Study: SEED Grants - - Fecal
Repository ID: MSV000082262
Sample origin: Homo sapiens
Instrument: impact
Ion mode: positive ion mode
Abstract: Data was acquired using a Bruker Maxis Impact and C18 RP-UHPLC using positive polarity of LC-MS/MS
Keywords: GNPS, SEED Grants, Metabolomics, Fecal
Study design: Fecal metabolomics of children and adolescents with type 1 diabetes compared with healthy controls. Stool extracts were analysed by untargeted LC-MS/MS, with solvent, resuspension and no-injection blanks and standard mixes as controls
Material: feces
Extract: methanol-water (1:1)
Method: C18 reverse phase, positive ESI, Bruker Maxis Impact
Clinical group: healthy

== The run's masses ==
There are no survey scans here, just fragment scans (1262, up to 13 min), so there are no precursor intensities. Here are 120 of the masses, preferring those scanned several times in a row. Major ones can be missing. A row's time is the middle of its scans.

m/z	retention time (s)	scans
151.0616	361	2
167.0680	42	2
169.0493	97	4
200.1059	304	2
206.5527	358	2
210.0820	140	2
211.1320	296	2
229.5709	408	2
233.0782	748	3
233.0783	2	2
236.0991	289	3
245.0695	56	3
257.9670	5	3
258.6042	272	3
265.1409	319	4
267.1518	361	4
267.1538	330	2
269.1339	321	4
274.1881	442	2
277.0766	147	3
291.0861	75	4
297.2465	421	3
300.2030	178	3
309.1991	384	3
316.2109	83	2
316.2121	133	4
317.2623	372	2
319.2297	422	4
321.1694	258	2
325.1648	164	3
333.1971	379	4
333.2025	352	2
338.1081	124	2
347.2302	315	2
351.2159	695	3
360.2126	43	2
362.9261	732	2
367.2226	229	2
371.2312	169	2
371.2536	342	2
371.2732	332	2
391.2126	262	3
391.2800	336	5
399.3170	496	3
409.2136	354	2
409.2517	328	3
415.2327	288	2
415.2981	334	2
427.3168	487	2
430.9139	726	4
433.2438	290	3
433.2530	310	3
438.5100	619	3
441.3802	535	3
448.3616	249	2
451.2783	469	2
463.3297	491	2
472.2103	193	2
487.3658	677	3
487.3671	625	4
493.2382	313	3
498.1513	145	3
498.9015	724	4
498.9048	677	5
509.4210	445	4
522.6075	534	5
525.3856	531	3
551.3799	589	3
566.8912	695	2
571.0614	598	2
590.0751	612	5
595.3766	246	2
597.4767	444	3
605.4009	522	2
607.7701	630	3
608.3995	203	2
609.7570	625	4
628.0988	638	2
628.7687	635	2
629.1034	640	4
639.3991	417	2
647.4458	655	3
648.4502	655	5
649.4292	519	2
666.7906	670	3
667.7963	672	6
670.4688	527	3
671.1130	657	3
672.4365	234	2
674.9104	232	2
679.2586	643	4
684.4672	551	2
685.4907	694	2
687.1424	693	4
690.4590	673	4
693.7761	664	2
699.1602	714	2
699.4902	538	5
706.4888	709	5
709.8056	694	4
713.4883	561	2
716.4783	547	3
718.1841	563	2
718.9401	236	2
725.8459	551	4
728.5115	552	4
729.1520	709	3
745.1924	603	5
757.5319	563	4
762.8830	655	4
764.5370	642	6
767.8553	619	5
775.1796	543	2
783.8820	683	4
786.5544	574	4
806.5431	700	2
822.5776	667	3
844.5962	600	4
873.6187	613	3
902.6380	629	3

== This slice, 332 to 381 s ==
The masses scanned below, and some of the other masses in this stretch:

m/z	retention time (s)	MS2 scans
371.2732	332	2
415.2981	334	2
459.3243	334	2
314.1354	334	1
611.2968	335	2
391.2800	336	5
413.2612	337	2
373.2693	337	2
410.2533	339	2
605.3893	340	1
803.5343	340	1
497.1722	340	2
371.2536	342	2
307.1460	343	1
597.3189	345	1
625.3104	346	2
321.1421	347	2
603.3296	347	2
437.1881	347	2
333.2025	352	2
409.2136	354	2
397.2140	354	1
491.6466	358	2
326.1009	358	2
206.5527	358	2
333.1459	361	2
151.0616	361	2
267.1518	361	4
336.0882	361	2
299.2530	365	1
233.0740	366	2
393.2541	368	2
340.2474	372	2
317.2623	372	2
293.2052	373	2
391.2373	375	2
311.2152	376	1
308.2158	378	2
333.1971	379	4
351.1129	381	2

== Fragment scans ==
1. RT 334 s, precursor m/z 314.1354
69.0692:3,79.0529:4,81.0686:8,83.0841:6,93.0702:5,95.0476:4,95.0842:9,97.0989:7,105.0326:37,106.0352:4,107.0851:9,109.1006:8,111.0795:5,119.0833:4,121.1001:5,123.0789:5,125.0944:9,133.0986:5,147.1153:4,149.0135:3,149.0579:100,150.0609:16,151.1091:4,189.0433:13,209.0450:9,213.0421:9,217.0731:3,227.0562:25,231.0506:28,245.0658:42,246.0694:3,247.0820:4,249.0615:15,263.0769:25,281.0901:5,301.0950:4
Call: Ion formula probably C18H20NO4+. A better scan would help confirm this. Some main peaks are unassigned, so the spectrum may be mixed.

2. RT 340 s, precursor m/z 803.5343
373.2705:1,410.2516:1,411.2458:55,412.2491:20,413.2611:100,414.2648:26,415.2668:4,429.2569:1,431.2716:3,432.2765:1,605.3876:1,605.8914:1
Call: Ion formula probably C48H76NaO8+. A better scan would help confirm this. Some main peaks are unassigned, so the spectrum may be mixed.

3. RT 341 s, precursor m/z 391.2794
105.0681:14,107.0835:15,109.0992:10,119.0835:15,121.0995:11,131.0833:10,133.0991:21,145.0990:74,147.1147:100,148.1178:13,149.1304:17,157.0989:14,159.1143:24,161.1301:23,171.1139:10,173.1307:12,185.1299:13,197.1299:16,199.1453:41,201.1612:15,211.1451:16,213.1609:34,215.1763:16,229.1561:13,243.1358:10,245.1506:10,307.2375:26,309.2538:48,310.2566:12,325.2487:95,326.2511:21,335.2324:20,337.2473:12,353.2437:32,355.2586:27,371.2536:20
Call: Precursor loses 2 H2O to 355.2586, 3 H2O to 337.2473. Ranked ion formulas (unconfirmed): C19H39N2O6+ 0.22. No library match.

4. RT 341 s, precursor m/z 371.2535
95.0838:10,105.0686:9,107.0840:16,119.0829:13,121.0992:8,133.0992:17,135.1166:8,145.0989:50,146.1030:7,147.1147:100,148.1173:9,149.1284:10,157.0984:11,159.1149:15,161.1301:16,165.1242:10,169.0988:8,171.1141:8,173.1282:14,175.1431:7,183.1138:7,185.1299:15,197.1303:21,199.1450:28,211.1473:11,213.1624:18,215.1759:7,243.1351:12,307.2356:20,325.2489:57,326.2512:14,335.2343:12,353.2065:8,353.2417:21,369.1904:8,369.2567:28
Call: Precursor loses H2O to 353.2417, 2 H2O to 335.2343, CH2O2 to 325.2489, CH2O2 + H2O to 307.2356. Ranked ion formulas (unconfirmed): C19H35N2O5+ 0.73. If right, neutral C19H34N2O5, [M+H]+. Assuming C19H35N2O5+: peaks explained: 353.2417 C19H33N2O4+, 335.2343 C19H31N2O3+, 325.2489 C18H33N2O3+, 243.1351 C11H19N2O4+, 215.1759 C11H23N2O2+, 211.1473 C16H19+, 199.1450 C10H19N2O2+, 197.1303 C10H17N2O2+, 185.1299 C9H17N2O2+, 183.1138 C9H15N2O2+, 175.1431 C8H19N2O2+, 173.1282 C8H17N2O2+, 171.1141 C8H15N2O2+, 169.0988 C8H13N2O2+, 165.1242 C6H17N2O3+, 161.1301 C7H17N2O2+, 159.1149 C7H15N2O2+, 157.0984 C7H13N2O2+, 149.1284 C6H17N2O2+, 147.1147 C6H15N2O2+, 145.0989 C6H13N2O2+, 135.1166 C10H15+, 133.0992 C5H13N2O2+, 121.0992 C4H13N2O2+, 119.0829 C4H11N2O2+, 107.0840 C8H11+, 105.0686 C8H9+. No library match.

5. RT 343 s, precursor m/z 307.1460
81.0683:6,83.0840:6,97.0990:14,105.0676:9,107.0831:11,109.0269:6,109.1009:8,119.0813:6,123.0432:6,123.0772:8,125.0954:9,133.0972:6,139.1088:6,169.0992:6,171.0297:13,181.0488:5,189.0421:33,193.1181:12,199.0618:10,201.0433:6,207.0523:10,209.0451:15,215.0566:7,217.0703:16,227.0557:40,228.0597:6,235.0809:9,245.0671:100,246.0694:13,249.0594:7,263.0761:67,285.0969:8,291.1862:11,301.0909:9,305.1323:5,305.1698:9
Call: Reads as calcium adduct ion (CaC12H29NO3S+).

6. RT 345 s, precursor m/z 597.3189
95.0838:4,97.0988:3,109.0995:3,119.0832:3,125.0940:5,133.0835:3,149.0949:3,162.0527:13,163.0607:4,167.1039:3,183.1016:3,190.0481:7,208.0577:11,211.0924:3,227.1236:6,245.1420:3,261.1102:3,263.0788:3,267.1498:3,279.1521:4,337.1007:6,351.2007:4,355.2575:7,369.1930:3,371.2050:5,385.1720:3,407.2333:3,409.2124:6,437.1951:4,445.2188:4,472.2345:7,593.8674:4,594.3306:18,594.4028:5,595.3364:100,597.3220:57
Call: Ion formula probably C29H50NaO11+. A better scan would help confirm this. Some main peaks are unassigned, so the spectrum may be mixed.

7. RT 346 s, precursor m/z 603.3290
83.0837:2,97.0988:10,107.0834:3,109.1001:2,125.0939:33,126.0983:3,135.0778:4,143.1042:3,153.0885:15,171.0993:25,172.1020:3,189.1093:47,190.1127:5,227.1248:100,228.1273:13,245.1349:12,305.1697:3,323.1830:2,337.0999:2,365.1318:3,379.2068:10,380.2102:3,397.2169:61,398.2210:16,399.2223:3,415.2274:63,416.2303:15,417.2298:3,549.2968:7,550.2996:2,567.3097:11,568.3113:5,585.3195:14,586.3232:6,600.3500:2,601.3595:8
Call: Precursor loses H2O to 585.3195, 2 H2O to 567.3097. No formula scored well. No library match.

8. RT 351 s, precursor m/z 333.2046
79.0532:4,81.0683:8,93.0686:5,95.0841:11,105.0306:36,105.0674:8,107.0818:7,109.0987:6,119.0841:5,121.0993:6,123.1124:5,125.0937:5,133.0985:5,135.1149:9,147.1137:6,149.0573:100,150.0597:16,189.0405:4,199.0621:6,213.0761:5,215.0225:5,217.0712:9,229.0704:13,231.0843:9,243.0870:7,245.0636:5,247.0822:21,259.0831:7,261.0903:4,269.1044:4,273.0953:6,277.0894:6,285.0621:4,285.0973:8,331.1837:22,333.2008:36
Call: Ion formula probably C20H29O4+. A better scan would help confirm this. Some main peaks are unassigned, so the spectrum may be mixed.

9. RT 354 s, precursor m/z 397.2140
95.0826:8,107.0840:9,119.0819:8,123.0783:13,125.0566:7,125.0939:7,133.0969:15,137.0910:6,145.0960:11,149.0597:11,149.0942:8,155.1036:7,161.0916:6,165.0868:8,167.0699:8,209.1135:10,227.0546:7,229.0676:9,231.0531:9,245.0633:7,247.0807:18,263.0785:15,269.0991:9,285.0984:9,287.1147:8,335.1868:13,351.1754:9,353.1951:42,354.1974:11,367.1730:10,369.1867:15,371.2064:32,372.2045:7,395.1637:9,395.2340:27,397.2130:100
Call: Precursor loses C2H6O to 351.1754. Low-mass fragments fit 145.0960 C6H13N2O2+. No formula scored well. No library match.

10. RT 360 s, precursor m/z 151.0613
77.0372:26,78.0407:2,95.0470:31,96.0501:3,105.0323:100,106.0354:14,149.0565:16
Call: Ion C6H7N4O+, likely [M+H]+ of C6H6N4O; structure open. A better scan would help confirm this.

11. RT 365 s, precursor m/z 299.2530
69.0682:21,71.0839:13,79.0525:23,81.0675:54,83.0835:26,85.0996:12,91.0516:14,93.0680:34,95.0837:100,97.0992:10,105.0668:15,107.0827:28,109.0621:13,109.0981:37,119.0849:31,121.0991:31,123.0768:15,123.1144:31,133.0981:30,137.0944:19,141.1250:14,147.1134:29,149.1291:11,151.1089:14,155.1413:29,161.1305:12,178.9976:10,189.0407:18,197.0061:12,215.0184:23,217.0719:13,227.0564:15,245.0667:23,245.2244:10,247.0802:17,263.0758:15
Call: Low-mass fragments fit 85.0996 C6H13+, 71.0839 C5H11+, 69.0682 C5H9+. No formula scored well. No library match.

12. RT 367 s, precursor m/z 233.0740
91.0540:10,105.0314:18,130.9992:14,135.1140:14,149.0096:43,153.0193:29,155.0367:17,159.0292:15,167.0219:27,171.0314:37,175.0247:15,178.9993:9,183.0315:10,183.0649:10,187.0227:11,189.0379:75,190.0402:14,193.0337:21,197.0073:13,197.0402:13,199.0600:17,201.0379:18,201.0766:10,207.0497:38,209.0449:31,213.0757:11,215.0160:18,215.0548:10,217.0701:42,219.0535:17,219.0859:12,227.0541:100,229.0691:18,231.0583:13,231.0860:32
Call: Reads as calcium adduct ion (CaC8H19NO2S+). A better scan would help confirm this.

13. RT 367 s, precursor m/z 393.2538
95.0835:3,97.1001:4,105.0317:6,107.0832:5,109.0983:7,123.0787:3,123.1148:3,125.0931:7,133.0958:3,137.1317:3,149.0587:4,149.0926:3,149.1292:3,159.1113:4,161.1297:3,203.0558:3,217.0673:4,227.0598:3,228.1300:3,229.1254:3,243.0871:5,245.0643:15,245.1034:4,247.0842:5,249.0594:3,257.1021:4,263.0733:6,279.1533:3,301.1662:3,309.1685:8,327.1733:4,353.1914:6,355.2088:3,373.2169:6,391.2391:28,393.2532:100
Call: Low-mass fragments fit 133.0958 C5H13N2O2+, 97.1001 C7H13+. No formula scored well. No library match.

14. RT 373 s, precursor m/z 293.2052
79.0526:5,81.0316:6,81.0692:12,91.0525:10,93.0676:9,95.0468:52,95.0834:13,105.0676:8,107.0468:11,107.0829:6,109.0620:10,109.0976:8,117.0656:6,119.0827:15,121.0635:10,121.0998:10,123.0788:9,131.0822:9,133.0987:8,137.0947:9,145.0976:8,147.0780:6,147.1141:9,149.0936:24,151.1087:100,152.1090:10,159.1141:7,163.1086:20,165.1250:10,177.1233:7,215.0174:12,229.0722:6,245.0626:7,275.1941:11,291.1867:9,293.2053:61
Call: Precursor loses H2O to 275.1941. Ranked ion formulas (unconfirmed): C13H29N2O5+ 0.10. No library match.

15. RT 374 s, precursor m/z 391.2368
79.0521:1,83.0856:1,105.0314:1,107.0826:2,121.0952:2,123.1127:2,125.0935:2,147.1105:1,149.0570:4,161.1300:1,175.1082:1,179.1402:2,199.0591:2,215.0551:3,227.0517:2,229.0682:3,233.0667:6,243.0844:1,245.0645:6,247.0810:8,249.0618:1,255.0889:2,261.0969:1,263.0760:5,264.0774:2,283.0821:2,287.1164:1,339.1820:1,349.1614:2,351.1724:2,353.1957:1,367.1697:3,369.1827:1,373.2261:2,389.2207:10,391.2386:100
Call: Precursor loses H2O to 373.2261. Low-mass fragments fit 83.0856 C6H11+. No formula scored well. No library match.

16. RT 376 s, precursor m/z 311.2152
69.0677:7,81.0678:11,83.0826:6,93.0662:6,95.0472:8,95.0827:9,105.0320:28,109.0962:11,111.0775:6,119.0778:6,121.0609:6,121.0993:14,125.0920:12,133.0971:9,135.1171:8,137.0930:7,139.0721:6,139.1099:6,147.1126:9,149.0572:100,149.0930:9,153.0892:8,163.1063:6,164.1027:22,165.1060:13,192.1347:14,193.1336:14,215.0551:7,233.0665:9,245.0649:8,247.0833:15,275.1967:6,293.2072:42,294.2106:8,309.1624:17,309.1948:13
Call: Precursor loses H2O to 293.2072. Low-mass fragments fit 163.1063 C6H15N2O3+. No formula scored well. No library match.

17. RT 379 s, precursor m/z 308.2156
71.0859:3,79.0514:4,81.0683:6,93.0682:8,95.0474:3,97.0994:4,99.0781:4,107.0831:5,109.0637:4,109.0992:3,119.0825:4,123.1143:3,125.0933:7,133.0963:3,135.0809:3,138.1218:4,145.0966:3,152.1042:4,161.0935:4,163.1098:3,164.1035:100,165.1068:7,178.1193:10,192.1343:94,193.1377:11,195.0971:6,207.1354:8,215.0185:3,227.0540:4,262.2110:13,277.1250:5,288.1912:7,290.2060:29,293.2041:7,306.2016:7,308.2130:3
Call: Precursor loses H2O to 290.2060, CH2O2 to 262.2110. No formula scored well. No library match.

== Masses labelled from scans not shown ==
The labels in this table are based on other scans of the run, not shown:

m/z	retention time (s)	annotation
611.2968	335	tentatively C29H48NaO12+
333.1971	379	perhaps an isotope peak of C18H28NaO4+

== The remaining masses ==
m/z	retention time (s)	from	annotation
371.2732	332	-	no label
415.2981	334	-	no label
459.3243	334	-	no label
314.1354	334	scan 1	tentatively C18H20NO4+ (the spectrum may be mixed)
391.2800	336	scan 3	no label
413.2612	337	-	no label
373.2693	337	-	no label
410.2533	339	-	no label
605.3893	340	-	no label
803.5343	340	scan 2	tentatively C48H76NaO8+ (the spectrum may be mixed)
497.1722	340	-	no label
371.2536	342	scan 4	no label
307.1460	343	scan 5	probably a calcium adduct ion
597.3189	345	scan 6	tentatively C29H50NaO11+ (the spectrum may be mixed)
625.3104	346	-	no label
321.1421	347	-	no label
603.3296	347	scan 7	no label
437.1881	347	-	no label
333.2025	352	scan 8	tentatively C20H29O4+ (the spectrum may be mixed)
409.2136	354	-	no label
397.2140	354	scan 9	no label
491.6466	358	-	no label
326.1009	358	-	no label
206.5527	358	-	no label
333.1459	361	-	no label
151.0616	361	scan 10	probably C6H6N4O [M+H]+
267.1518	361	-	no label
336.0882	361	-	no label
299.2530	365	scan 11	no label
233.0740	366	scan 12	probably a calcium adduct ion
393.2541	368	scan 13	no label
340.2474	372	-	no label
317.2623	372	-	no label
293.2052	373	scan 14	no label
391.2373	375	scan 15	no label
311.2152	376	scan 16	no label
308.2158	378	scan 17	no label
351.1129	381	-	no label